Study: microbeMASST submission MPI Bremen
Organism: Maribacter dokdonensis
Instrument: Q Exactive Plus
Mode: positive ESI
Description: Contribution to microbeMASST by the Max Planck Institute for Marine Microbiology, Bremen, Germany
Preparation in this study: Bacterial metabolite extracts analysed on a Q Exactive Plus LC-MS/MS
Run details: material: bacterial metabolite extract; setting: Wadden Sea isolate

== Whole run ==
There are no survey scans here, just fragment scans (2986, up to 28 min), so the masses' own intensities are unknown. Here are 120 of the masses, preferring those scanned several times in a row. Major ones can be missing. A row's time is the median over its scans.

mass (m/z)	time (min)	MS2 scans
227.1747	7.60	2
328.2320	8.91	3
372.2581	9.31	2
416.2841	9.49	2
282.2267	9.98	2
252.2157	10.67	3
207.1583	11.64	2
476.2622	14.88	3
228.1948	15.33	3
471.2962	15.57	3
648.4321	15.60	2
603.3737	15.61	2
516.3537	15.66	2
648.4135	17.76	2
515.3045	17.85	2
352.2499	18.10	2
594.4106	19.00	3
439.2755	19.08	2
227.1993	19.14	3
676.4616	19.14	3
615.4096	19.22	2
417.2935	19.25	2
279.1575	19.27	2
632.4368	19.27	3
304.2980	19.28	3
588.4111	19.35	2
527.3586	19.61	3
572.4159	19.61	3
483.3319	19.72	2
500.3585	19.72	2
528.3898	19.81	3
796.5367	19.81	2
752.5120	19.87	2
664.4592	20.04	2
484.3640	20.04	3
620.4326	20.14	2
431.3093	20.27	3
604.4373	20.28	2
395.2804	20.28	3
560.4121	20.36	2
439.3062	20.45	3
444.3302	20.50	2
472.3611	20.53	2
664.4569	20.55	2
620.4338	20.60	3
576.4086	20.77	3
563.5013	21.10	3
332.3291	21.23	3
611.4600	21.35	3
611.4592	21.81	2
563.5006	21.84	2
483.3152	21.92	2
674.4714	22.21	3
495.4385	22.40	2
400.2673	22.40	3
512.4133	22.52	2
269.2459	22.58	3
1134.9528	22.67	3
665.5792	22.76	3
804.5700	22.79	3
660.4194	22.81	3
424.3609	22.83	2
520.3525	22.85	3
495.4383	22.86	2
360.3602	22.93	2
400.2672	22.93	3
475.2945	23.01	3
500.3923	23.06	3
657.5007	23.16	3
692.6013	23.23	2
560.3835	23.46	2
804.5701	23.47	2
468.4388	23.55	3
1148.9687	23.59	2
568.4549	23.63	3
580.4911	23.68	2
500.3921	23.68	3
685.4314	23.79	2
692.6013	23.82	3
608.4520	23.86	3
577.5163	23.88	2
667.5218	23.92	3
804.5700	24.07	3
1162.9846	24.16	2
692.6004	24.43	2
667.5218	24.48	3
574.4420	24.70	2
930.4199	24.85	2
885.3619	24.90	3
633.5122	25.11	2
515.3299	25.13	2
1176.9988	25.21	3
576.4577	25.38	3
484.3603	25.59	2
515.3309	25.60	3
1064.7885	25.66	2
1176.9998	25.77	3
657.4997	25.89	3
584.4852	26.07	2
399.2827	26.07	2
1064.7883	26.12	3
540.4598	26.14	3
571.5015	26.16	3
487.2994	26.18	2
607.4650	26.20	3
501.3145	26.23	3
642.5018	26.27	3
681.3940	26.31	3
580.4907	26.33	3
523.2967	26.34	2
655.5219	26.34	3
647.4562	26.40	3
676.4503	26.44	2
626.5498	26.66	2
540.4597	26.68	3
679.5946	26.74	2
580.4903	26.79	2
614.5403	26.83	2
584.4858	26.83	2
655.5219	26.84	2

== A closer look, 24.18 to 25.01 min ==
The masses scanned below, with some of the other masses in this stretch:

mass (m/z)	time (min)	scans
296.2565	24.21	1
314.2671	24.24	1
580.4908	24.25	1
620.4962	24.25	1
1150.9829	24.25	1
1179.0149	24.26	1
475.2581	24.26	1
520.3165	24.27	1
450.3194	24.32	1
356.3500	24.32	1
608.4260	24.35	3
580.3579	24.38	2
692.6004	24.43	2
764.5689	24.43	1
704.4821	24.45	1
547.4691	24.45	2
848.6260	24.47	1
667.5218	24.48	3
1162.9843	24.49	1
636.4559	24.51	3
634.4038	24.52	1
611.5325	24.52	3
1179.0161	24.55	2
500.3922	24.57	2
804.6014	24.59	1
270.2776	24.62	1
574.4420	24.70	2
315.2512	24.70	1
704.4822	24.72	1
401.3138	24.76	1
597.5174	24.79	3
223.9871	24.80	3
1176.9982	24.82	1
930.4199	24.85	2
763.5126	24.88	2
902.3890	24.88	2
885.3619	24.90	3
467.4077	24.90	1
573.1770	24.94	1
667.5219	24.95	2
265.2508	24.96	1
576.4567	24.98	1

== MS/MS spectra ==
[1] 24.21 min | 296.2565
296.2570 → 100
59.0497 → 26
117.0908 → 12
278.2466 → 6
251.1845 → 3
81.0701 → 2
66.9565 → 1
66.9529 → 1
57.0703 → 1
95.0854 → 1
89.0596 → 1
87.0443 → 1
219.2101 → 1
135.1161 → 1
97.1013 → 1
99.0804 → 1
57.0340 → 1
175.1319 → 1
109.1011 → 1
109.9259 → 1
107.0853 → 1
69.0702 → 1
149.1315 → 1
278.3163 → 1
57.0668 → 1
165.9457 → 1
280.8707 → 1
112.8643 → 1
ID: Composition C18H34NO2+; not identified further. Possibly formed in the source.
Assigned peaks:
  296.2570 precursor
  278.2466 C18H32NO+ loss of H2O
  117.0908 C6H13O2+
  81.0701 C6H9+
  59.0497 C3H7O+
  57.0703 C4H9+

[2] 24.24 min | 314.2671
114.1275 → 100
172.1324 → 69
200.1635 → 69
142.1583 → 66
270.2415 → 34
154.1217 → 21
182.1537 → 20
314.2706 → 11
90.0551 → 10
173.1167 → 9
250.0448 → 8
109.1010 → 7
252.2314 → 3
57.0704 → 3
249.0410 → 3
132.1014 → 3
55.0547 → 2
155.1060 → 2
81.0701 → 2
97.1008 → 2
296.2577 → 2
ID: Best ion formula, uncertain: C18H36NO3+.
Assigned peaks:
  314.2706 precursor
  270.2415 C16H32NO2+ loss of C2H4O
  200.1635 C11H22NO2+
  182.1537 C11H20NO+
  173.1167 C9H17O3+
  172.1324 C9H18NO2+
  154.1217 C9H16NO+
  142.1583 C9H20N+
  114.1275 C7H16N+
  109.1010 C8H13+
  90.0551 C3H8NO2+

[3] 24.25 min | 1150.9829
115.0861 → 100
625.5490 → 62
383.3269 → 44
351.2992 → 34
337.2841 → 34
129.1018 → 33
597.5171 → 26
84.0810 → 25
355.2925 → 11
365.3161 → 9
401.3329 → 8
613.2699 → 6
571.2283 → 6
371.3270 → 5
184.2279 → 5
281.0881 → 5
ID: Fragments with one fitting formula: 129.1018 C6H13N2O+, 115.0861 C5H11N2O+, 84.0810 C5H10N+. Often a marker: 84.0810 (lysine or pipecolate immonium); isomers are possible.

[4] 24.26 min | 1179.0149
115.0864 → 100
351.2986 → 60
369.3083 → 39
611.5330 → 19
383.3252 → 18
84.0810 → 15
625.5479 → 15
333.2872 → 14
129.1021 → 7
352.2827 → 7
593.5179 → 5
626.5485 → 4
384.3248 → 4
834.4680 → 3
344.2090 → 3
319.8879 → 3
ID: Fragments with one fitting formula: 129.1021 C6H13N2O+, 115.0864 C5H11N2O+, 84.0810 C5H10N+. Often a marker: 84.0810 (lysine or pipecolate immonium); isomers are possible.

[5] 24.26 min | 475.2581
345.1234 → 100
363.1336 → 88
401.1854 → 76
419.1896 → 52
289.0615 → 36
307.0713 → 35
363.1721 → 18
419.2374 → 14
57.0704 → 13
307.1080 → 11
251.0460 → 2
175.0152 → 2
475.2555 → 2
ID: Tentative formulas, best first: C27H40O5P+, score 0.34.

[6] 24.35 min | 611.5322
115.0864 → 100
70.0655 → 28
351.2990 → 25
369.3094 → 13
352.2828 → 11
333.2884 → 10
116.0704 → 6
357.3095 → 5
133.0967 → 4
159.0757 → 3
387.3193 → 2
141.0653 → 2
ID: Level 3: related to the [M+H]+ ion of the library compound, CCCCCCCCCCCCCCC(=O)OC(CCCCCCC)CCCCCCC(=O)NC(CCCN)C(=O)O, with +CH2 (+14.0157 Da). Formula C36H70N2O5, [M+H]+. Reads as one more CH2 (methylated form or homolog). The formula is firmer than the structure.
Assigned peaks:
  369.3094 C21H41N2O3+
  357.3095 C20H41N2O3+
  352.2828 C21H38NO3+
  351.2990 C21H39N2O2+
  333.2884 C21H37N2O+
  159.0757 C6H11N2O3+
  141.0653 C6H9N2O2+
  133.0967 C5H13N2O2+
  116.0704 C5H10NO2+
  115.0864 C5H11N2O+
  70.0655 C4H8N+

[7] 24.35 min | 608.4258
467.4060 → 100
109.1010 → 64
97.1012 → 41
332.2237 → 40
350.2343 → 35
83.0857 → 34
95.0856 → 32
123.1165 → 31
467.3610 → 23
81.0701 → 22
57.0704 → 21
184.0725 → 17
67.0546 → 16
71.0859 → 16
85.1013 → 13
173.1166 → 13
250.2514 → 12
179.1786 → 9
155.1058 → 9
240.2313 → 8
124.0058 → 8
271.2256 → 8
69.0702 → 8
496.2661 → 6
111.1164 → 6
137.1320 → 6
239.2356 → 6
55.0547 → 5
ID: Composition C31H63NO8P+; not identified further.
Assigned peaks:
  467.3610 C27H49NO5+•
  271.2256 C16H31O3+
  240.2313 C15H30NO+
  239.2356 C16H31O+
  184.0725 C5H15NO4P+
  179.1786 C13H23+
  173.1166 C9H17O3+
  155.1058 C9H15O2+
  137.1320 C10H17+
  123.1165 C9H15+
  111.1164 C8H15+
  109.1010 C8H13+
  97.1012 C7H13+
  95.0856 C7H11+
  85.1013 C6H13+
  83.0857 C6H11+
  81.0701 C6H9+
  71.0859 C5H11+
  69.0702 C5H9+
  67.0546 C5H7+
  57.0704 C4H9+
  55.0547 C4H7+

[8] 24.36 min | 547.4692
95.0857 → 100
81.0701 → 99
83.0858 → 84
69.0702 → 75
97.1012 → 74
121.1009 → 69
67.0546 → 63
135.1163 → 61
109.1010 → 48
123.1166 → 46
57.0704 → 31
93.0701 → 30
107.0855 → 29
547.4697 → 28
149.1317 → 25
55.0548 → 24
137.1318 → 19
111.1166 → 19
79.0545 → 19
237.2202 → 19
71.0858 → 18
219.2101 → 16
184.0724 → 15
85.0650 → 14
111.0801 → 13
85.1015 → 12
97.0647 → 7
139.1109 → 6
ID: Composition C35H63O4+; not identified further.
Assigned peaks:
  547.4697 precursor
  237.2202 C16H29O+
  219.2101 C16H27+
  149.1317 C11H17+
  139.1109 C9H15O+
  137.1318 C10H17+
  135.1163 C10H15+
  123.1166 C9H15+
  121.1009 C9H13+
  111.1166 C8H15+
  111.0801 C7H11O+
  109.1010 C8H13+
  107.0855 C8H11+
  97.1012 C7H13+
  97.0647 C6H9O+
  95.0857 C7H11+
  93.0701 C7H9+
  85.1015 C6H13+
  85.0650 C5H9O+
  83.0858 C6H11+
  81.0701 C6H9+
  79.0545 C6H7+
  71.0858 C5H11+
  69.0702 C5H9+
  67.0546 C5H7+
  57.0704 C4H9+
  55.0548 C4H7+

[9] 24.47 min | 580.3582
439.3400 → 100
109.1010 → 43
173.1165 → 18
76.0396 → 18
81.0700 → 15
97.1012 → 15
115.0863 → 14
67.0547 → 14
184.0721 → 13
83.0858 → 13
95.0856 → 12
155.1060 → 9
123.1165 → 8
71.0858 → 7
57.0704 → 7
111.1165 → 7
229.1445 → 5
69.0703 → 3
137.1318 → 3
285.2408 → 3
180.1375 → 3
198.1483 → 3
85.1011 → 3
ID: Composition C28H55NO9P+; not identified further.
Assigned peaks:
  439.3400 C26H47O5+
  184.0721 C5H15NO4P+
  173.1165 C9H17O3+
  155.1060 C9H15O2+
  123.1165 C9H15+
  111.1165 C8H15+
  109.1010 C8H13+
  97.1012 C7H13+
  95.0856 C7H11+
  83.0858 C6H11+
  81.0700 C6H9+
  76.0396 C2H6NO2+
  71.0858 C5H11+
  67.0547 C5H7+
  57.0704 C4H9+

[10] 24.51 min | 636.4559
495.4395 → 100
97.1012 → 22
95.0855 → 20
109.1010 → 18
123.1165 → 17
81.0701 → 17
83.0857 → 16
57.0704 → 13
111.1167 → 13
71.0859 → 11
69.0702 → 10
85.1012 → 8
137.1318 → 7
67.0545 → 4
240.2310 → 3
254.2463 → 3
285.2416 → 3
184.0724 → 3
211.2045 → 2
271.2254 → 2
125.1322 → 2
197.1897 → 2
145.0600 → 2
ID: [M+H]+ of PE 28:0, C33H66NO8P (rule-based lipid annotation).
Assigned peaks:
  495.4395 C31H59O4+
  137.1318 C10H17+
  123.1165 C9H15+
  111.1167 C8H15+
  109.1010 C8H13+
  97.1012 C7H13+
  95.0855 C7H11+
  85.1012 C6H13+
  83.0857 C6H11+
  81.0701 C6H9+
  71.0859 C5H11+
  69.0702 C5H9+
  67.0545 C5H7+
  57.0704 C4H9+

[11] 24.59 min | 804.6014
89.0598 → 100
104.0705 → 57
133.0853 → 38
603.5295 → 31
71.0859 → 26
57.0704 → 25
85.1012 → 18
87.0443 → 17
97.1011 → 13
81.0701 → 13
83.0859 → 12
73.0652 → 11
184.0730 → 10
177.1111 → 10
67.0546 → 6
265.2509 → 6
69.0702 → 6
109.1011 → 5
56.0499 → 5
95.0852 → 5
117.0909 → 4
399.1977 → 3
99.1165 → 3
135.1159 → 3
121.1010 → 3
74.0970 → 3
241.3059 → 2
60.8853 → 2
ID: Best ion formula, uncertain: C40H86NO14+. Likely class: Organooxygen compounds.
Assigned peaks:
  177.1111 C8H17O4+
  133.0853 C6H13O3+
  117.0909 C6H13O2+
  109.1011 C8H13+
  97.1011 C7H13+
  95.0852 C7H11+
  89.0598 C4H9O2+
  87.0443 C4H7O2+
  85.1012 C6H13+
  83.0859 C6H11+
  81.0701 C6H9+
  73.0652 C4H9O+
  71.0859 C5H11+
  69.0702 C5H9+
  67.0546 C5H7+
  57.0704 C4H9+

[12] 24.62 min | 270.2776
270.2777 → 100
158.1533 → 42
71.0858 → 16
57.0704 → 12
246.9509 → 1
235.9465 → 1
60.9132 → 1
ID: Likely formula C17H35NO ([M+H]+, ion C17H36NO+).
Structure candidates for C17H35NO [M+H]+, most likely first:
  N,N-bis(2-ethylhexyl)formamide, CCCCC(CC)CN(C=O)CC(CC)CCCC, p=0.28
  N,N-dioctylformamide, CCCCCCCCN(C=O)CCCCCCCC, p=0.06
  N-octylnonanamide, CCCCCCCCNC(=O)CCCCCCCC, p=0.04
  other, p=0.62
Assigned peaks:
  270.2777 precursor
  158.1533 C9H20NO+
  71.0858 C5H11+
  57.0704 C4H9+

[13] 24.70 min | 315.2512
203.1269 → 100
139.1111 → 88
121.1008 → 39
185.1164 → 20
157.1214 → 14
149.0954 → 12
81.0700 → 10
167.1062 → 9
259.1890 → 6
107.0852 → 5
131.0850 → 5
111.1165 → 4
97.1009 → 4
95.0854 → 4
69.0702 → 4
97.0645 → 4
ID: Dibutyl sebacate, C18H34O4, [M+H]+, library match (level 2). SMILES CCCCOC(=O)CCCCCCCCC(=O)OCCCC.
Assigned peaks:
  259.1890 C14H27O4+ (piece *OC(=O)CCCCCCCCC(=O)OCCCC)
  203.1269 C10H19O4+
  185.1164 C10H17O3+
  167.1062 C10H15O2+
  157.1214 C9H17O2+ (piece *CCCCC(=O)OCCCC)
  149.0954 C10H13O+
  139.1111 C9H15O+
  131.0850 C10H11+
  121.1008 C9H13+
  111.1165 C8H15+
  107.0852 C8H11+
  97.1009 C7H13+
  97.0645 C6H9O+
  95.0854 C7H11+
  81.0700 C6H9+
  69.0702 C5H9+

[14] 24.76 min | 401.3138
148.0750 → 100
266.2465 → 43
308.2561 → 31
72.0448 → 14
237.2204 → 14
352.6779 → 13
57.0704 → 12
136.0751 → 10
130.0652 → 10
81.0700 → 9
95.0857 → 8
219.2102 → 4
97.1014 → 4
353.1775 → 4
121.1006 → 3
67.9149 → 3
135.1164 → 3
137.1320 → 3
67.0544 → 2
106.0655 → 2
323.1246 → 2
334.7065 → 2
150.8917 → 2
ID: Fragments with one fitting formula: 136.0751 C8H10NO+, 130.0652 C9H8N+, 95.0857 C7H11+, 81.0700 C6H9+, 72.0448 C3H6NO+, 57.0704 C4H9+.

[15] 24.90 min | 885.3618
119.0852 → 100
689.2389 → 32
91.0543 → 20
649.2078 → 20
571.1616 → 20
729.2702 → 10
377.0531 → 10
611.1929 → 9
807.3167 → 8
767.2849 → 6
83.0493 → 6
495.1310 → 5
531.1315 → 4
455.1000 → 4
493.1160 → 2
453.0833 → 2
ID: [M+H]+ of C53H58O8P2; best candidate, uncertain: CC(C)(c1ccccc1)c1ccc(OP2(=O)OCC3(CO2)COP(=O)(Oc2ccc(C(C)(C)c4ccccc4)cc2C(C)(C)c2ccccc2)OC3)c(C(C)(C)c2ccccc2)c1.
Structure candidates for C53H58O8P2 [M+H]+, most likely first:
  CC(C)(c1ccccc1)c1ccc(OP2(=O)OCC3(CO2)COP(=O)(Oc2ccc(C(C)(C)c4ccccc4)cc2C(C)(C)c2ccccc2)OC3)c(C(C)(C)c2ccccc2)c1, p=0.58
  other, p=0.42
Assigned peaks:
  807.3167 C47H53O8P2+ loss of C6H6
  767.2849 C51H45O3P2+
  729.2702 C41H47O8P2+
  689.2389 C38H43O8P2+
  649.2078 C35H39O8P2+
  611.1929 C32H37O8P2+
  571.1616 C29H33O8P2+
  531.1315 C26H29O8P2+
  495.1310 C23H29O8P2+
  377.0531 C14H19O8P2+
  119.0852 C9H11+
  91.0543 C7H7+
  83.0493 C5H7O+

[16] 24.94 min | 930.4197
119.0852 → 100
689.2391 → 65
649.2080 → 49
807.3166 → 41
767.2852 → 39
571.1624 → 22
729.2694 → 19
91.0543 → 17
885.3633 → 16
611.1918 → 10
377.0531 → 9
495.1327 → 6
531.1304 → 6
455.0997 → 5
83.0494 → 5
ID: Neutral losses: C2H7N to 885.3633. Fragments with one fitting formula: 119.0852 C9H11+, 91.0543 C7H7+, 83.0494 C5H7O+. Often a marker: 91.0543 (benzyl or tropylium); isomers are possible.

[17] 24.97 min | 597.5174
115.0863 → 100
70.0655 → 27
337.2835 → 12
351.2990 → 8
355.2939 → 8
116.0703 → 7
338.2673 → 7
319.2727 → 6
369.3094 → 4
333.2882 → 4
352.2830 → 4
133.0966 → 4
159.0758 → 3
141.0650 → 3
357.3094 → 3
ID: Likely formula C35H68N2O5 ([M+H]+, ion C35H69N2O5+). Likely class: Carboxylic acids and derivatives.
Structure candidates for C35H68N2O5 [M+H]+, most likely first:
  CCCCCCCCCCCCC(CC(=O)NC(CCCN)C(=O)O)OC(=O)CCCCCCCCCCCC(C)C (in silico), p=0.10
  CC(C)CCCCCCCCCCCC(=O)OC(CCCCCCCCCC(C)C)CC(=O)NC(CCCN)C(=O)O (in silico), p=0.05
  CCCCCCCCCCCCCCC(=O)OC(CCCCCCC)CCCCCCC(=O)NC(CCCN)C(=O)O, p=0.03
  5-amino-2-(9-undecanoyloxynonadecanoylamino)pentanoic acid, CCCCCCCCCCC(=O)OC(CCCCCCCCCC)CCCCCCCC(=O)NC(CCCN)C(=O)O, p=0.03
  other, p=0.79
Assigned peaks:
  369.3094 C21H41N2O3+
  355.2939 C20H39N2O3+
  351.2990 C21H39N2O2+
  338.2673 C20H36NO3+
  337.2835 C20H37N2O2+
  319.2727 C20H35N2O+
  116.0703 C5H10NO2+
  115.0863 C5H11N2O+
  70.0655 C4H8N+

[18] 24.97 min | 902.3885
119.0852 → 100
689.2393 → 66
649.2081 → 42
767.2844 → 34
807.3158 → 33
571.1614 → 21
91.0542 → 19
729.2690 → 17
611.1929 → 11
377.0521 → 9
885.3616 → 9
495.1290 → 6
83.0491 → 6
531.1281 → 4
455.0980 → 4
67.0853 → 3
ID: Comes out with scan 15, and together they fit one molecule, C53H58O8P2, as [M+H]+ there and [M+NH4]+ here. The ion is then C53H62NO8P2+.

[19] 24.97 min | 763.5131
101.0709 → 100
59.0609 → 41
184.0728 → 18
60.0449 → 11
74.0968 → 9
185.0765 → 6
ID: Fragments with one fitting formula: 101.0709 C4H9N2O+, 74.0968 C4H12N+, 60.0449 C2H6NO+, 59.0609 C2H7N2+.

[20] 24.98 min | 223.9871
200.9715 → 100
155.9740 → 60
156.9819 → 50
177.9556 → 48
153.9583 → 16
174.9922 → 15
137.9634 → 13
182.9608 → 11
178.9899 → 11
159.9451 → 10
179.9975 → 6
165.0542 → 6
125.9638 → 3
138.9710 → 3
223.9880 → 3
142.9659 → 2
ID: Likely inorganic or metal-containing ion.

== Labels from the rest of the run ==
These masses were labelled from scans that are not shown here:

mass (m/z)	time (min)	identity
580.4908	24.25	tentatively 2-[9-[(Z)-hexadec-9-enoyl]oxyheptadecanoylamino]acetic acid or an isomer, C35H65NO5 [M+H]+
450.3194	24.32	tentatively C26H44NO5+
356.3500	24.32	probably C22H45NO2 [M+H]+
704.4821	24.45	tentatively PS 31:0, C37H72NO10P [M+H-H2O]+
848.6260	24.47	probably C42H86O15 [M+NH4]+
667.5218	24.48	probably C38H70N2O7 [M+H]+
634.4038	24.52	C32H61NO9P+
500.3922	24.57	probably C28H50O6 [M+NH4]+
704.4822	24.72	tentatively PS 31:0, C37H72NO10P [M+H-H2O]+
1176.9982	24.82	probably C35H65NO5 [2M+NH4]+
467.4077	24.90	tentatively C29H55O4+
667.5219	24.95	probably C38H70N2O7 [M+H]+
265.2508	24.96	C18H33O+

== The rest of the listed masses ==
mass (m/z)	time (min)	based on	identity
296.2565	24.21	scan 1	C18H34NO2+
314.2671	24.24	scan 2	tentatively C18H36NO3+
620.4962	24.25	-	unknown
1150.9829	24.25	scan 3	unknown
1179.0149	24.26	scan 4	unknown
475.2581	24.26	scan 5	unknown
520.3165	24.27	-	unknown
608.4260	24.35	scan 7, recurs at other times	C31H63NO8P+ (perhaps background, or a peak's tail)
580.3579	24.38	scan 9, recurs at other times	C28H55NO9P+ (perhaps background, or a peak's tail)
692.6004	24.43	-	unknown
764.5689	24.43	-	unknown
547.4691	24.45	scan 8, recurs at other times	C35H63O4+ (perhaps background, or a peak's tail)
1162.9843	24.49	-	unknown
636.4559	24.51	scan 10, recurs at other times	PE 28:0, C33H66NO8P [M+H]+ (perhaps background, or a peak's tail)
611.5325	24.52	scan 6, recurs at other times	probably C36H70N2O5 [M+H]+ (perhaps background, or a peak's tail)
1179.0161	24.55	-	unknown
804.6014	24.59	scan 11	tentatively C40H86NO14+
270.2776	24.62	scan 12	probably C17H35NO [M+H]+
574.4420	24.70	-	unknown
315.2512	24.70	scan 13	putatively Dibutyl sebacate, C18H34O4 [M+H]+, usually a lab contaminant
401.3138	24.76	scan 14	unknown
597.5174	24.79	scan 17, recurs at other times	probably C35H68N2O5 [M+H]+ (perhaps background, or a peak's tail)
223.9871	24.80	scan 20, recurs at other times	probably an inorganic or metal-containing ion (perhaps background, or a peak's tail)
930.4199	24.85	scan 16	unknown
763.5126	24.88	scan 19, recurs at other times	unknown (perhaps background, or a peak's tail)
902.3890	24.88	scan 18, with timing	probably [M+NH4]+ of the molecule that gives 885.3619 (C53H58O8P2), usually a lab contaminant
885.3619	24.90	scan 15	tentatively CC(C)(c1ccccc1)c1ccc(OP2(=O)OCC3(CO2)COP(=O)(Oc2ccc(C(C)(C)c4ccccc4)cc2C(C)(C)c2ccccc2)OC3)c(C(C)(C)c2ccccc2)c1, C53H58O8P2 [M+H]+, usually a lab contaminant
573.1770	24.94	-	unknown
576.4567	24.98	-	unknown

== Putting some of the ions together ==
- At 24.90 min, 2 masses probably come from one molecule, tentatively CC(C)(c1ccccc1)c1ccc(OP2(=O)OCC3(CO2)COP(=O)(Oc2ccc(C(C)(C)c4ccccc4)cc2C(C)(C)c2ccccc2)OC3)c(C(C)(C)c2ccccc2)c1 (C53H58O8P2), usually a lab contaminant: 885.3619 [M+H]+ and 902.3890 [M+NH4]+.